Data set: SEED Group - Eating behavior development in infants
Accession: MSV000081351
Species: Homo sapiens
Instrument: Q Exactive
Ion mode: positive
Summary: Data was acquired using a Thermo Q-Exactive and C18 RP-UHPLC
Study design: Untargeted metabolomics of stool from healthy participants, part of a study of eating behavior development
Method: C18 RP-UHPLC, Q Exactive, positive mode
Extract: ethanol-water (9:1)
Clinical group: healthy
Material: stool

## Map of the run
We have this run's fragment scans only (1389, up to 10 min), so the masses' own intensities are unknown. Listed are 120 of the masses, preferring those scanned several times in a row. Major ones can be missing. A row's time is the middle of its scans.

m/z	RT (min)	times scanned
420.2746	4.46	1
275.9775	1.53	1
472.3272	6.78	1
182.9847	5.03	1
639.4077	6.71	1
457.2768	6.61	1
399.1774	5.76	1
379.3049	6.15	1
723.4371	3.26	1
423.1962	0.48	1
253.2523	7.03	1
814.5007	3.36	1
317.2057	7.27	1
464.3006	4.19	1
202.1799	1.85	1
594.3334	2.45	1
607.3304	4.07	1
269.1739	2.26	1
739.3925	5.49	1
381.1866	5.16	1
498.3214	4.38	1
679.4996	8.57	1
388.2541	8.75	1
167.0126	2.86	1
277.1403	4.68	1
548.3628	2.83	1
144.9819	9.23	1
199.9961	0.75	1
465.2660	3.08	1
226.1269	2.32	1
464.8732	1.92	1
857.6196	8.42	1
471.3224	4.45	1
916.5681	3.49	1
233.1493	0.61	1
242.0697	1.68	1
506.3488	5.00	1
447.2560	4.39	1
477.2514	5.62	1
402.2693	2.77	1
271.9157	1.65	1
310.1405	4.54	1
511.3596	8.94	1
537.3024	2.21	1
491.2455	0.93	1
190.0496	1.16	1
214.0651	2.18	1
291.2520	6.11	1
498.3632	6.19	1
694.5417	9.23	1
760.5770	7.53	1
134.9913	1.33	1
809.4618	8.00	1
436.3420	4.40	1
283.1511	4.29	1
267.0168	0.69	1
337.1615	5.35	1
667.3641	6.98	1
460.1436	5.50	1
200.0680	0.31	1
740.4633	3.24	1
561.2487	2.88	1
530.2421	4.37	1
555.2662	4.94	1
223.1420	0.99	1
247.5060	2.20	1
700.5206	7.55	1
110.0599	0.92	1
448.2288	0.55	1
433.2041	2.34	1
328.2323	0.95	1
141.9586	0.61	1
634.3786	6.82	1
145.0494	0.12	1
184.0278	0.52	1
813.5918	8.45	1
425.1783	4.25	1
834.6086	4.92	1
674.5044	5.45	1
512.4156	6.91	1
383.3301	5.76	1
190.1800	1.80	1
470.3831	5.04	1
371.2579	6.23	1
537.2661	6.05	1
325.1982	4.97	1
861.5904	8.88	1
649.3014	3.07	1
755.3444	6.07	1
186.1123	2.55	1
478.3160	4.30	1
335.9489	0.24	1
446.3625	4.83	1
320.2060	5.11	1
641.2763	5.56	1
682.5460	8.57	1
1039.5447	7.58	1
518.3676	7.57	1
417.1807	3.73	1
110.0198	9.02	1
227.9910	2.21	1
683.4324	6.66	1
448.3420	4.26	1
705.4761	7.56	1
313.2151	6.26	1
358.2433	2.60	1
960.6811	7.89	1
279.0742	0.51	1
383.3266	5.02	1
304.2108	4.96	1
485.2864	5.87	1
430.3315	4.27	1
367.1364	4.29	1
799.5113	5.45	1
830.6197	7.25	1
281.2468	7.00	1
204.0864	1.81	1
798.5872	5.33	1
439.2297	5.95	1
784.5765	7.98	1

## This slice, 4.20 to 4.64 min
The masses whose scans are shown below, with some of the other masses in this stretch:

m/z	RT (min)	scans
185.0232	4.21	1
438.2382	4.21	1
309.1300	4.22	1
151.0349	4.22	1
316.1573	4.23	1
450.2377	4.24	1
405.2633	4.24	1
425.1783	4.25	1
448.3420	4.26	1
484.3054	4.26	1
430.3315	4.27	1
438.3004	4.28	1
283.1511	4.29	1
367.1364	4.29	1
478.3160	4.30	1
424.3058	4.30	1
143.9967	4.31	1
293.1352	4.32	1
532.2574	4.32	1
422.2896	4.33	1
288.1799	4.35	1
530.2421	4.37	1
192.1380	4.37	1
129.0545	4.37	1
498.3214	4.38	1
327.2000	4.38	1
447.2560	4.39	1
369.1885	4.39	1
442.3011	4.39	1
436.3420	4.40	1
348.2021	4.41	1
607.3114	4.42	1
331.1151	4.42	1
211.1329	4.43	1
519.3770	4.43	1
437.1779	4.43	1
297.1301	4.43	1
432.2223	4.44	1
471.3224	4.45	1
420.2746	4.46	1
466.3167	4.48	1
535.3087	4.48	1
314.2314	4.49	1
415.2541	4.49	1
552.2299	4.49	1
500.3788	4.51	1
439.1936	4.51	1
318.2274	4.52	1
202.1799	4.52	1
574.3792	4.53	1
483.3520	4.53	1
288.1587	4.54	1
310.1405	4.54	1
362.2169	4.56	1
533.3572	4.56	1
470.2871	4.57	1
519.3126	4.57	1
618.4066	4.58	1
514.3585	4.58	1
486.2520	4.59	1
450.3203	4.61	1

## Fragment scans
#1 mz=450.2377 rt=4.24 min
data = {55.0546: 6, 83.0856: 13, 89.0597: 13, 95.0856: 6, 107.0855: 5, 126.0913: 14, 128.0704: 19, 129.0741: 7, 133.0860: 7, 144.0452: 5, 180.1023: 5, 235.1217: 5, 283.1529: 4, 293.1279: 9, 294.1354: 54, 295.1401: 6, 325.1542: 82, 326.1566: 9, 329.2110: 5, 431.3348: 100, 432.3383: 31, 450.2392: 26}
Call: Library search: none. No formula scored well. Small ions: 128.0704 C6H10NO2+, 126.0913 C7H12NO+, 89.0597 C4H9O2+, 83.0856 C6H11+, 55.0546 C4H7+.

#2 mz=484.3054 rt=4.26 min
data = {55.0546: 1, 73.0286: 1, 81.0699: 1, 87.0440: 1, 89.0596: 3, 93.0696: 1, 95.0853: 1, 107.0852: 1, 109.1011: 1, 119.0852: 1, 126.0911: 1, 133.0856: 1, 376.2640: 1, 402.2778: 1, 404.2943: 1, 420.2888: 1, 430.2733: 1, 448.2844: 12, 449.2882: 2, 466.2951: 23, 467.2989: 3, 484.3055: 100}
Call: The ion is C29H42NO5+.

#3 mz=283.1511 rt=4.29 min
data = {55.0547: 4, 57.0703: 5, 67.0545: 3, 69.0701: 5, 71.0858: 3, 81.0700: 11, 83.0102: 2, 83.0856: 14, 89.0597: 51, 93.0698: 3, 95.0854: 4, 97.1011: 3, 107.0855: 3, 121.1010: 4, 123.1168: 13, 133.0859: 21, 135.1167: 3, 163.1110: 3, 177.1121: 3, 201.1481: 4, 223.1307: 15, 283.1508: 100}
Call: Tentative composition C13H24NaO5+.

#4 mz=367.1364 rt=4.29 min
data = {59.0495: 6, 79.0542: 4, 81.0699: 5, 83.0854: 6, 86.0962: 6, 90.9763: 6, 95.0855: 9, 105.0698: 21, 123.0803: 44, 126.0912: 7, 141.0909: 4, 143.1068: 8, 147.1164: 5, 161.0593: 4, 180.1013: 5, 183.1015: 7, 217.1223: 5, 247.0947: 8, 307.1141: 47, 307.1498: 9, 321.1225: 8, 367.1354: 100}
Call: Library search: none. No formula scored well. Small ions: 143.1068 C8H15O2+, 126.0912 C7H12NO+, 123.0803 C8H11O+, 105.0698 C8H9+, 95.0855 C7H11+.

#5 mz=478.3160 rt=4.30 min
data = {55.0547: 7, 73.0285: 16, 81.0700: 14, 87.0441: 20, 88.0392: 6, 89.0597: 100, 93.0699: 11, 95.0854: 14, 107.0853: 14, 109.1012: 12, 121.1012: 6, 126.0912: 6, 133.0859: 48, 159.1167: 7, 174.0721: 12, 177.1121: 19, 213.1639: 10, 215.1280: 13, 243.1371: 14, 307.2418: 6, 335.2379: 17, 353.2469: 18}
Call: The ion is C27H44NO6+. A better scan would help confirm this.

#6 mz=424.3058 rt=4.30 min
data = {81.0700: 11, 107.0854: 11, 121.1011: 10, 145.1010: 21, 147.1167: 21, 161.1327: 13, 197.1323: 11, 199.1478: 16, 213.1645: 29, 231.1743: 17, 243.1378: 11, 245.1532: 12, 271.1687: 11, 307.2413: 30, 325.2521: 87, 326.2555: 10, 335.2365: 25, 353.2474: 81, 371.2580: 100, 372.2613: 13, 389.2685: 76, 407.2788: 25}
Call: Likely 3-alpha-7-beta-12-keto, CC(CCC(=O)O)C1CCC2C3C(O)CC4CC(O)CCC4(C)C3CC(=O)C12C or a close isomer (C24H38O5, [M+NH4]+).
Ranked candidates for C24H38O5 [M+NH4]+:
3-alpha-7-beta-12-keto, CC(CCC(=O)O)C1CCC2C3C(O)CC4CC(O)CCC4(C)C3CC(=O)C12C, p=0.46
CC(CCC(=O)O)C1CCC2C3C(=O)C(O)C4CC(O)CCC4(C)C3CCC12C, p=0.05
3alpha,12beta-Dihydroxy-11-oxo-5beta-cholan-24-oic Acid, CC(CCC(=O)O)C1CCC2C3CCC4CC(O)CCC4(C)C3C(=O)C(O)C12C, p=0.04
CC(CCC(=O)O)C1CCC2C3OC(=O)CC4CC(O)CCC4(C)C3CCC12C, p=0.03
CC(CCC(=O)O)C1CC(=O)C2C3CCC4CC(O)CCC4(C)C3CC(O)C12C, p=0.03
something else, p=0.39

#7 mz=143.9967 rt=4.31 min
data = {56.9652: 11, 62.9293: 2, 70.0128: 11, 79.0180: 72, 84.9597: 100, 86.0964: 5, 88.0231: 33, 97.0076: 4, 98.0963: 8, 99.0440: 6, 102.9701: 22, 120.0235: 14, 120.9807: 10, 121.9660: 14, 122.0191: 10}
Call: Reads as inorganic or metal-containing ion. A better scan would help confirm this.

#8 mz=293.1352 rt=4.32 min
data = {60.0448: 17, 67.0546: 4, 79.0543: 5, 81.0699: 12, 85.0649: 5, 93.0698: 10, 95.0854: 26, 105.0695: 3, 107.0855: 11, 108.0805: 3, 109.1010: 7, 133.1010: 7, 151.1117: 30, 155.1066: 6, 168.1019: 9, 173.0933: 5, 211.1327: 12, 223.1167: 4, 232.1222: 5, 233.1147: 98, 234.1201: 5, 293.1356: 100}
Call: Tentative composition C14H22NaO5+.

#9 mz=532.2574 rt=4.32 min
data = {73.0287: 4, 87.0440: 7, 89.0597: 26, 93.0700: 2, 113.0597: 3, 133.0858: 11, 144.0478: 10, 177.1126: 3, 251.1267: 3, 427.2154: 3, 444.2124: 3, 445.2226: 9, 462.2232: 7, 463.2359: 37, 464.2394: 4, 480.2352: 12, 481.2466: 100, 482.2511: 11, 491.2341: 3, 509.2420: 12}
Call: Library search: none. Candidate ion formulas, none certain: C25H42NO9S+ 0.22. Small ions: 89.0597 C4H9O2+, 87.0440 C4H7O2+. Often a marker: 89.0597 (polyethylene glycol unit); isomers are possible.

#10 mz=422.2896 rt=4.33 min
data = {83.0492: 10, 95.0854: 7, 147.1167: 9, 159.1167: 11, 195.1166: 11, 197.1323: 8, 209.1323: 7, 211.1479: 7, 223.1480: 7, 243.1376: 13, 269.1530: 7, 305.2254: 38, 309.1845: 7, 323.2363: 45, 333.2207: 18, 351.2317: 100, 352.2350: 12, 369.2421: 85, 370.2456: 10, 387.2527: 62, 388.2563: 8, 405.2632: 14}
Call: [M+NH4]+ of C24H36O5; a weak lead is 3a-7,12-diketo-cholanic-acid, CC(CCC(=O)O)C1CCC2C3C(=O)CC4CC(O)CCC4(C)C3CC(=O)C12C or something close to it.
Ranked candidates for C24H36O5 [M+NH4]+:
3a-7,12-diketo-cholanic-acid, CC(CCC(=O)O)C1CCC2C3C(=O)CC4CC(O)CCC4(C)C3CC(=O)C12C, p=0.34
3alpha-Hydroxy-1,7-dioxo-5beta-cholan-24-oic Acid, CC(CCC(=O)O)C1CCC2C3C(=O)CC4CC(O)CC(=O)C4(C)C3CCC12C, p=0.05
CC(CCC(=O)O)C1CCC2C3CC(=O)C4CC(=O)CCC4(C)C3CC(O)C12C, p=0.03
something else, p=0.58

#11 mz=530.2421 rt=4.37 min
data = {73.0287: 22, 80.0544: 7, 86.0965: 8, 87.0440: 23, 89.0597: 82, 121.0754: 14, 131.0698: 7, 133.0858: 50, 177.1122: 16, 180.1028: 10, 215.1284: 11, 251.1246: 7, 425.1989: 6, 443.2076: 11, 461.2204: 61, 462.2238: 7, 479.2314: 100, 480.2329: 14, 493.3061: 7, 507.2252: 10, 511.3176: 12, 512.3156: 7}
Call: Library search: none. No formula scored well. Small ions: 121.0754 C7H9N2+, 89.0597 C4H9O2+, 87.0440 C4H7O2+, 86.0965 C5H12N+, 73.0287 C3H5O2+. Often a marker: 89.0597 (polyethylene glycol unit); isomers are possible.

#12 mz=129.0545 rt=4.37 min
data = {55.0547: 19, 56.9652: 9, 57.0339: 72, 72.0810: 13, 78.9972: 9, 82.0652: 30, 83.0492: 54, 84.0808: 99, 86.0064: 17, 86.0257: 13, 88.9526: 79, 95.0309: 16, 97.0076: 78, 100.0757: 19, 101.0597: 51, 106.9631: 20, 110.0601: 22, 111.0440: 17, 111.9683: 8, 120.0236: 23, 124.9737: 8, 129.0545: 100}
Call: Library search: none. No formula scored well. Losses from the precursor: H2O to 111.0440, CO to 101.0597, CH2O2 to 83.0492, C2H2O3 to 55.0547. Small ions: 111.0440 C6H7O2+, 101.0597 C5H9O2+, 83.0492 C5H7O+, 57.0339 C3H5O+, 55.0547 C4H7+.

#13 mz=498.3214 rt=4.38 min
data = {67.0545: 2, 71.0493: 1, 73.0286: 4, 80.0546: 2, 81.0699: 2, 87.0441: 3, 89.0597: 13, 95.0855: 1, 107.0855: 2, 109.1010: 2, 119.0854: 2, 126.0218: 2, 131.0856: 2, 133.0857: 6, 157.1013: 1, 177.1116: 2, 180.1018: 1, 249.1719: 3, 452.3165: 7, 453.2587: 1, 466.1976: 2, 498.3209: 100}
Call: Tentative composition C30H44NO5+.

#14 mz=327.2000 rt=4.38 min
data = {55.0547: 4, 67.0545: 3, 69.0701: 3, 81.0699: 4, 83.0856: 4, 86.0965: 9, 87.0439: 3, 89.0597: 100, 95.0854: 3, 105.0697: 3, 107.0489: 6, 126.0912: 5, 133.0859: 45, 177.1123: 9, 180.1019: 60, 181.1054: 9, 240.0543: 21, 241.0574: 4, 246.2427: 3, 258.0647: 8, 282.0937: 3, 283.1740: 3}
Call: Tentatively heptaethylene glycol, OCCOCCOCCOCCOCCOCCOCCO (C14H30O8, [M+H]+).
Ranked candidates for C14H30O8 [M+H]+:
heptaethylene glycol, OCCOCCOCCOCCOCCOCCOCCO, p=0.58
something else, p=0.42

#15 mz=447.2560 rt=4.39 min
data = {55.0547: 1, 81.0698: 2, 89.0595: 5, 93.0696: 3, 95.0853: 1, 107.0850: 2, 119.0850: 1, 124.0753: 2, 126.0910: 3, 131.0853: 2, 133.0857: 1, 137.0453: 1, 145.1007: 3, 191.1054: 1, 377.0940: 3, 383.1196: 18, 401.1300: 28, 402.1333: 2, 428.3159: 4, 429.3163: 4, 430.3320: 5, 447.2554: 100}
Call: The ion is C20H40NaO9+. This ion alone may not settle the call.

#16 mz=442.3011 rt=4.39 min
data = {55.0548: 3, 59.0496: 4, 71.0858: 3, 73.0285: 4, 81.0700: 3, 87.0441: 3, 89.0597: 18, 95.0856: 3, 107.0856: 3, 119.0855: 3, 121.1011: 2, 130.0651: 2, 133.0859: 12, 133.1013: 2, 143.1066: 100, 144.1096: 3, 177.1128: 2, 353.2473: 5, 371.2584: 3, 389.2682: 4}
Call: Tentatively CCCCCC(=O)OCCOCCOCCOCCOCCOCCOCCO (C20H40O9, [M+NH4]+).
Ranked candidates for C20H40O9 [M+NH4]+:
CCCCCC(=O)OCCOCCOCCOCCOCCOCCOCCO, p=0.56
something else, p=0.44

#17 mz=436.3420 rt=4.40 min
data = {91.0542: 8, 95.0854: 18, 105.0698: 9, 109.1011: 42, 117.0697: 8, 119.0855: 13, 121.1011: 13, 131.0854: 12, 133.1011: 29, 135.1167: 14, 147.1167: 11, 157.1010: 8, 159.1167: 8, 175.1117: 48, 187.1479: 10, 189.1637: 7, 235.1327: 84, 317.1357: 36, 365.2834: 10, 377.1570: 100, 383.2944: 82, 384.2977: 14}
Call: C26H46NO4+; most likely C26H42O4 as [M+NH4]+. No structure assigned.

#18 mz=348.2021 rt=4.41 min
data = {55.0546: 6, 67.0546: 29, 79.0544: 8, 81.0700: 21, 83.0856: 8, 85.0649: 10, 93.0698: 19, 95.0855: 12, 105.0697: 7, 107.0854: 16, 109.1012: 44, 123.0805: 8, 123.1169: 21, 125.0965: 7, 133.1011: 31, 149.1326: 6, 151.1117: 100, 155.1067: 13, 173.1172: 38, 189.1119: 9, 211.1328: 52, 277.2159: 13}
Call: C16H30NO7+; most likely C16H26O7 as [M+NH4]+. No structure assigned.

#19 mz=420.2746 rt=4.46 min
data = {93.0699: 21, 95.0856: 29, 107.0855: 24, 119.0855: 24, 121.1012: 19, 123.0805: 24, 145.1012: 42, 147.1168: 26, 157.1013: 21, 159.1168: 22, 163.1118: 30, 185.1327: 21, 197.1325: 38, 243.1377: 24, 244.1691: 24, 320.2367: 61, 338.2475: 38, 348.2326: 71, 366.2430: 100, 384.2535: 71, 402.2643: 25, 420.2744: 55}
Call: The ion is C24H38NO5+.

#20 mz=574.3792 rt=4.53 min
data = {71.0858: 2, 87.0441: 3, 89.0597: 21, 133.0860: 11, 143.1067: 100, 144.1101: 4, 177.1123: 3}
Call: [M+NH4]+ of C26H52O12, probably CCCCCC(=O)OCCOCCOCCOCCOCCOCCOCCOCCOCCOCCO.
Ranked candidates for C26H52O12 [M+NH4]+:
CCCCCC(=O)OCCOCCOCCOCCOCCOCCOCCOCCOCCOCCO, p=0.73
something else, p=0.27

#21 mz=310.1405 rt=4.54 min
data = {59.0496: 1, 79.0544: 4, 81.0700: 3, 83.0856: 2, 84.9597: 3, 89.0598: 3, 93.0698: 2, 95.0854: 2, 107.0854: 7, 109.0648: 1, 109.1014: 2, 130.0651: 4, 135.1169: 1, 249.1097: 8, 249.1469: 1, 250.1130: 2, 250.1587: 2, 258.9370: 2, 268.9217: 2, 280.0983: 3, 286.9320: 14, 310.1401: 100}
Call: Tentative composition C17H21NNaO3+. This ion alone may not settle the call.

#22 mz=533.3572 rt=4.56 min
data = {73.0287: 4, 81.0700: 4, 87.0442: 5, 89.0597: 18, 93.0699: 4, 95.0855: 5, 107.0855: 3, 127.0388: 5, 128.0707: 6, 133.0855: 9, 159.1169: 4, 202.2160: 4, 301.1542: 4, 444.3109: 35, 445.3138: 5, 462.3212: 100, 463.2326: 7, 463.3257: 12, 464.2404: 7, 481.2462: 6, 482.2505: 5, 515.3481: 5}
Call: Tentative composition C30H49N2O6+.

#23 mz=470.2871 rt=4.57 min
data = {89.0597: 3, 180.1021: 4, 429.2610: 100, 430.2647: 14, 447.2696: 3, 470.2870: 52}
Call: C26H41NNaO5+; most likely C26H41NO5 as [M+Na]+. No structure assigned. This ion alone may not settle the call.

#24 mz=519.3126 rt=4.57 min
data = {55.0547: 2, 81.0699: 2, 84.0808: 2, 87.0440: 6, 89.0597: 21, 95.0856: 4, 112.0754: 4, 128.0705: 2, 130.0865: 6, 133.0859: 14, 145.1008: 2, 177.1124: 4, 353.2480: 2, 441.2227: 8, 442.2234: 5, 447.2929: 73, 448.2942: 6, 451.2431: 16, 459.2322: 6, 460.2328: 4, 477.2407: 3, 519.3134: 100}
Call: C24H48NaO10+; most likely C24H48O10 as [M+Na]+. No structure assigned.
Ranked candidates for C24H48O10 [M+Na]+:
CCCCCCCOCCOCCOCCOCCOCCOCCOCCOCCC(=O)O, p=0.27
CCCCCCCCCCCC(=O)OCC(O)COCC(O)COCC(O)COCC(O)CO, p=0.05
CCCCCCC(OCC(O)CO)C(O)C(O)C(CCCCCCCC(=O)O)OCC(O)CO, p=0.04
something else, p=0.64

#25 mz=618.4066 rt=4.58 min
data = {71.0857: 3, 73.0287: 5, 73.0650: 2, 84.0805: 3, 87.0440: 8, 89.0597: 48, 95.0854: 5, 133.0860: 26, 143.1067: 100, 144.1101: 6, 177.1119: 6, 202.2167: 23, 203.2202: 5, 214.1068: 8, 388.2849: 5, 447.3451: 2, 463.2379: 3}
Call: The ion is C28H60NO13+.

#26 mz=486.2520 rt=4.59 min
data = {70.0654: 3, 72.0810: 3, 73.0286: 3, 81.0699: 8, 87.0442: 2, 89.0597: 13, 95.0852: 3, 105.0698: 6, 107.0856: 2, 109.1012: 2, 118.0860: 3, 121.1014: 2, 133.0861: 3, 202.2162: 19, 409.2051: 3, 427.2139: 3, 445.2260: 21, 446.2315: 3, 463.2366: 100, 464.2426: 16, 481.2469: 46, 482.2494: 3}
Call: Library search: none. No formula scored well. Small ions: 105.0698 C8H9+, 89.0597 C4H9O2+, 81.0699 C6H9+.

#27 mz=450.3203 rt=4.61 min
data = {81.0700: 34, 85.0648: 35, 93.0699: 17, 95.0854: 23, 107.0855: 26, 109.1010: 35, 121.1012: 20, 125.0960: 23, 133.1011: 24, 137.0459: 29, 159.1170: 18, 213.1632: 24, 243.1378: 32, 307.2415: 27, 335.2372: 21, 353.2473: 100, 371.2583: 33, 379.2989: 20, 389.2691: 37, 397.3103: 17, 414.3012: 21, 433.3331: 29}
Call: Likely CC(CCC(=O)OCCN)C1CCC2C3C(O)CC4CC(O)CCC4(C)C3CC(=O)C12C or a close isomer (C26H43NO5, [M+H]+).
Ranked candidates for C26H43NO5 [M+H]+:
CC(CCC(=O)OCCN)C1CCC2C3C(O)CC4CC(O)CCC4(C)C3CC(=O)C12C, p=0.42
something else, p=0.58

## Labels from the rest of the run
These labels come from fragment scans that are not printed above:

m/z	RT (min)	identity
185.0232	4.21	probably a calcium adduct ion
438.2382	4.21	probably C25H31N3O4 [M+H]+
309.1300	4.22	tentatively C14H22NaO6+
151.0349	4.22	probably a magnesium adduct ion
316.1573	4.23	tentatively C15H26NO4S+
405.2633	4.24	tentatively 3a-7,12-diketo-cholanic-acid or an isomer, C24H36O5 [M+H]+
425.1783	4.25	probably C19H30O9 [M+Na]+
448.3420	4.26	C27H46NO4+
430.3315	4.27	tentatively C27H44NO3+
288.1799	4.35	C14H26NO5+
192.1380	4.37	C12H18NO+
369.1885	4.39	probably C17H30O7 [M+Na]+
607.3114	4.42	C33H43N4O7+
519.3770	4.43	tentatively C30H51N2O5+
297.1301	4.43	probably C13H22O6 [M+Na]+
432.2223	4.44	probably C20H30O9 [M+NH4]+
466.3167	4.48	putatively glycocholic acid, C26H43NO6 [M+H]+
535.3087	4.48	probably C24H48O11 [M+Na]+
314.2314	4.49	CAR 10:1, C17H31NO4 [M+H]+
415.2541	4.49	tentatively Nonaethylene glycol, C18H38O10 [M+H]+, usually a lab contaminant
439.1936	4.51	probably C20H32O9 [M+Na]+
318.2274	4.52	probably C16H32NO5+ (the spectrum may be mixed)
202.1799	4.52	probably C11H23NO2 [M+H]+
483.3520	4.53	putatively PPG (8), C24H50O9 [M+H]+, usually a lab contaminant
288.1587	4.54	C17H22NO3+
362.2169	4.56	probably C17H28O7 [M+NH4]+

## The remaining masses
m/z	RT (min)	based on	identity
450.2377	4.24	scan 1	no label
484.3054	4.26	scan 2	C29H42NO5+
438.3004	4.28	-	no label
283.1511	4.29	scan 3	tentatively C13H24NaO5+
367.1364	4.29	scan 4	no label
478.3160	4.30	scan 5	probably C27H44NO6+
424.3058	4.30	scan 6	likely 3-alpha-7-beta-12-keto or an isomer, C24H38O5 [M+NH4]+
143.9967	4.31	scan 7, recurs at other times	probably an inorganic or metal-containing ion (perhaps background, or a peak's tail)
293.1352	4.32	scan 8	tentatively C14H22NaO5+
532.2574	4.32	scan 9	no label
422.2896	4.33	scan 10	tentatively 3a-7,12-diketo-cholanic-acid or an isomer, C24H36O5 [M+NH4]+
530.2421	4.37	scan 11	no label
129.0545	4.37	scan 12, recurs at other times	no label (perhaps background, or a peak's tail)
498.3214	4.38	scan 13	tentatively C30H44NO5+
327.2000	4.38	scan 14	tentatively heptaethylene glycol, C14H30O8 [M+H]+, usually a lab contaminant
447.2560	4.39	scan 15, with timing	probably [M+Na]+ of the molecule that gives 442.3011 (tentatively CCCCCC(=O)OCCOCCOCCOCCOCCOCCOCCO), usually a lab contaminant
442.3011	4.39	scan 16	tentatively CCCCCC(=O)OCCOCCOCCOCCOCCOCCOCCO, C20H40O9 [M+NH4]+, usually a lab contaminant
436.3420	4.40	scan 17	probably C26H42O4 [M+NH4]+
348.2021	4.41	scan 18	probably C16H26O7 [M+NH4]+
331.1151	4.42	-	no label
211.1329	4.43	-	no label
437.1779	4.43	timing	probably [M+Na]+ of the molecule that gives 432.2223 (C20H30O9)
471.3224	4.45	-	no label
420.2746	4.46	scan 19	C24H38NO5+
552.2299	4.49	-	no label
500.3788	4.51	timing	probably [M+NH4]+ of the molecule that gives 483.3520 (putatively PPG (8)), usually a lab contaminant
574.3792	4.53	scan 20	likely CCCCCC(=O)OCCOCCOCCOCCOCCOCCOCCOCCOCCOCCO, C26H52O12 [M+NH4]+, usually a lab contaminant
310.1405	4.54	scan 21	tentatively C17H21NNaO3+
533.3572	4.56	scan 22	tentatively C30H49N2O6+
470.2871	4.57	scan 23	probably C26H41NO5 [M+Na]+
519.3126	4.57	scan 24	probably C24H48O10 [M+Na]+
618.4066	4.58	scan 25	C28H60NO13+
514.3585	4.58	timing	probably [M+NH4]+ of the molecule that gives 519.3126 (C24H48O10)
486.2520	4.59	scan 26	no label
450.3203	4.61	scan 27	likely CC(CCC(=O)OCCN)C1CCC2C3C(O)CC4CC(O)CCC4(C)C3CC(=O)C12C or an isomer, C26H43NO5 [M+H]+

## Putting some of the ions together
- At 4.39 min, 2 masses probably come from one molecule, tentatively CCCCCC(=O)OCCOCCOCCOCCOCCOCCOCCO (C20H40O9), usually a lab contaminant: 442.3011 [M+NH4]+ and 447.2560 [M+Na]+.
- At 4.44 min, 2 masses probably come from one molecule, C20H30O9: 432.2223 [M+NH4]+ and 437.1779 [M+Na]+.
- At 4.53 min, 2 masses probably come from one molecule, putatively PPG (8) (C24H50O9), usually a lab contaminant: 483.3520 [M+H]+ and 500.3788 [M+NH4]+.
- At 4.57 min, 2 masses probably come from one molecule, C24H48O10: 519.3126 [M+Na]+ and 514.3585 [M+NH4]+.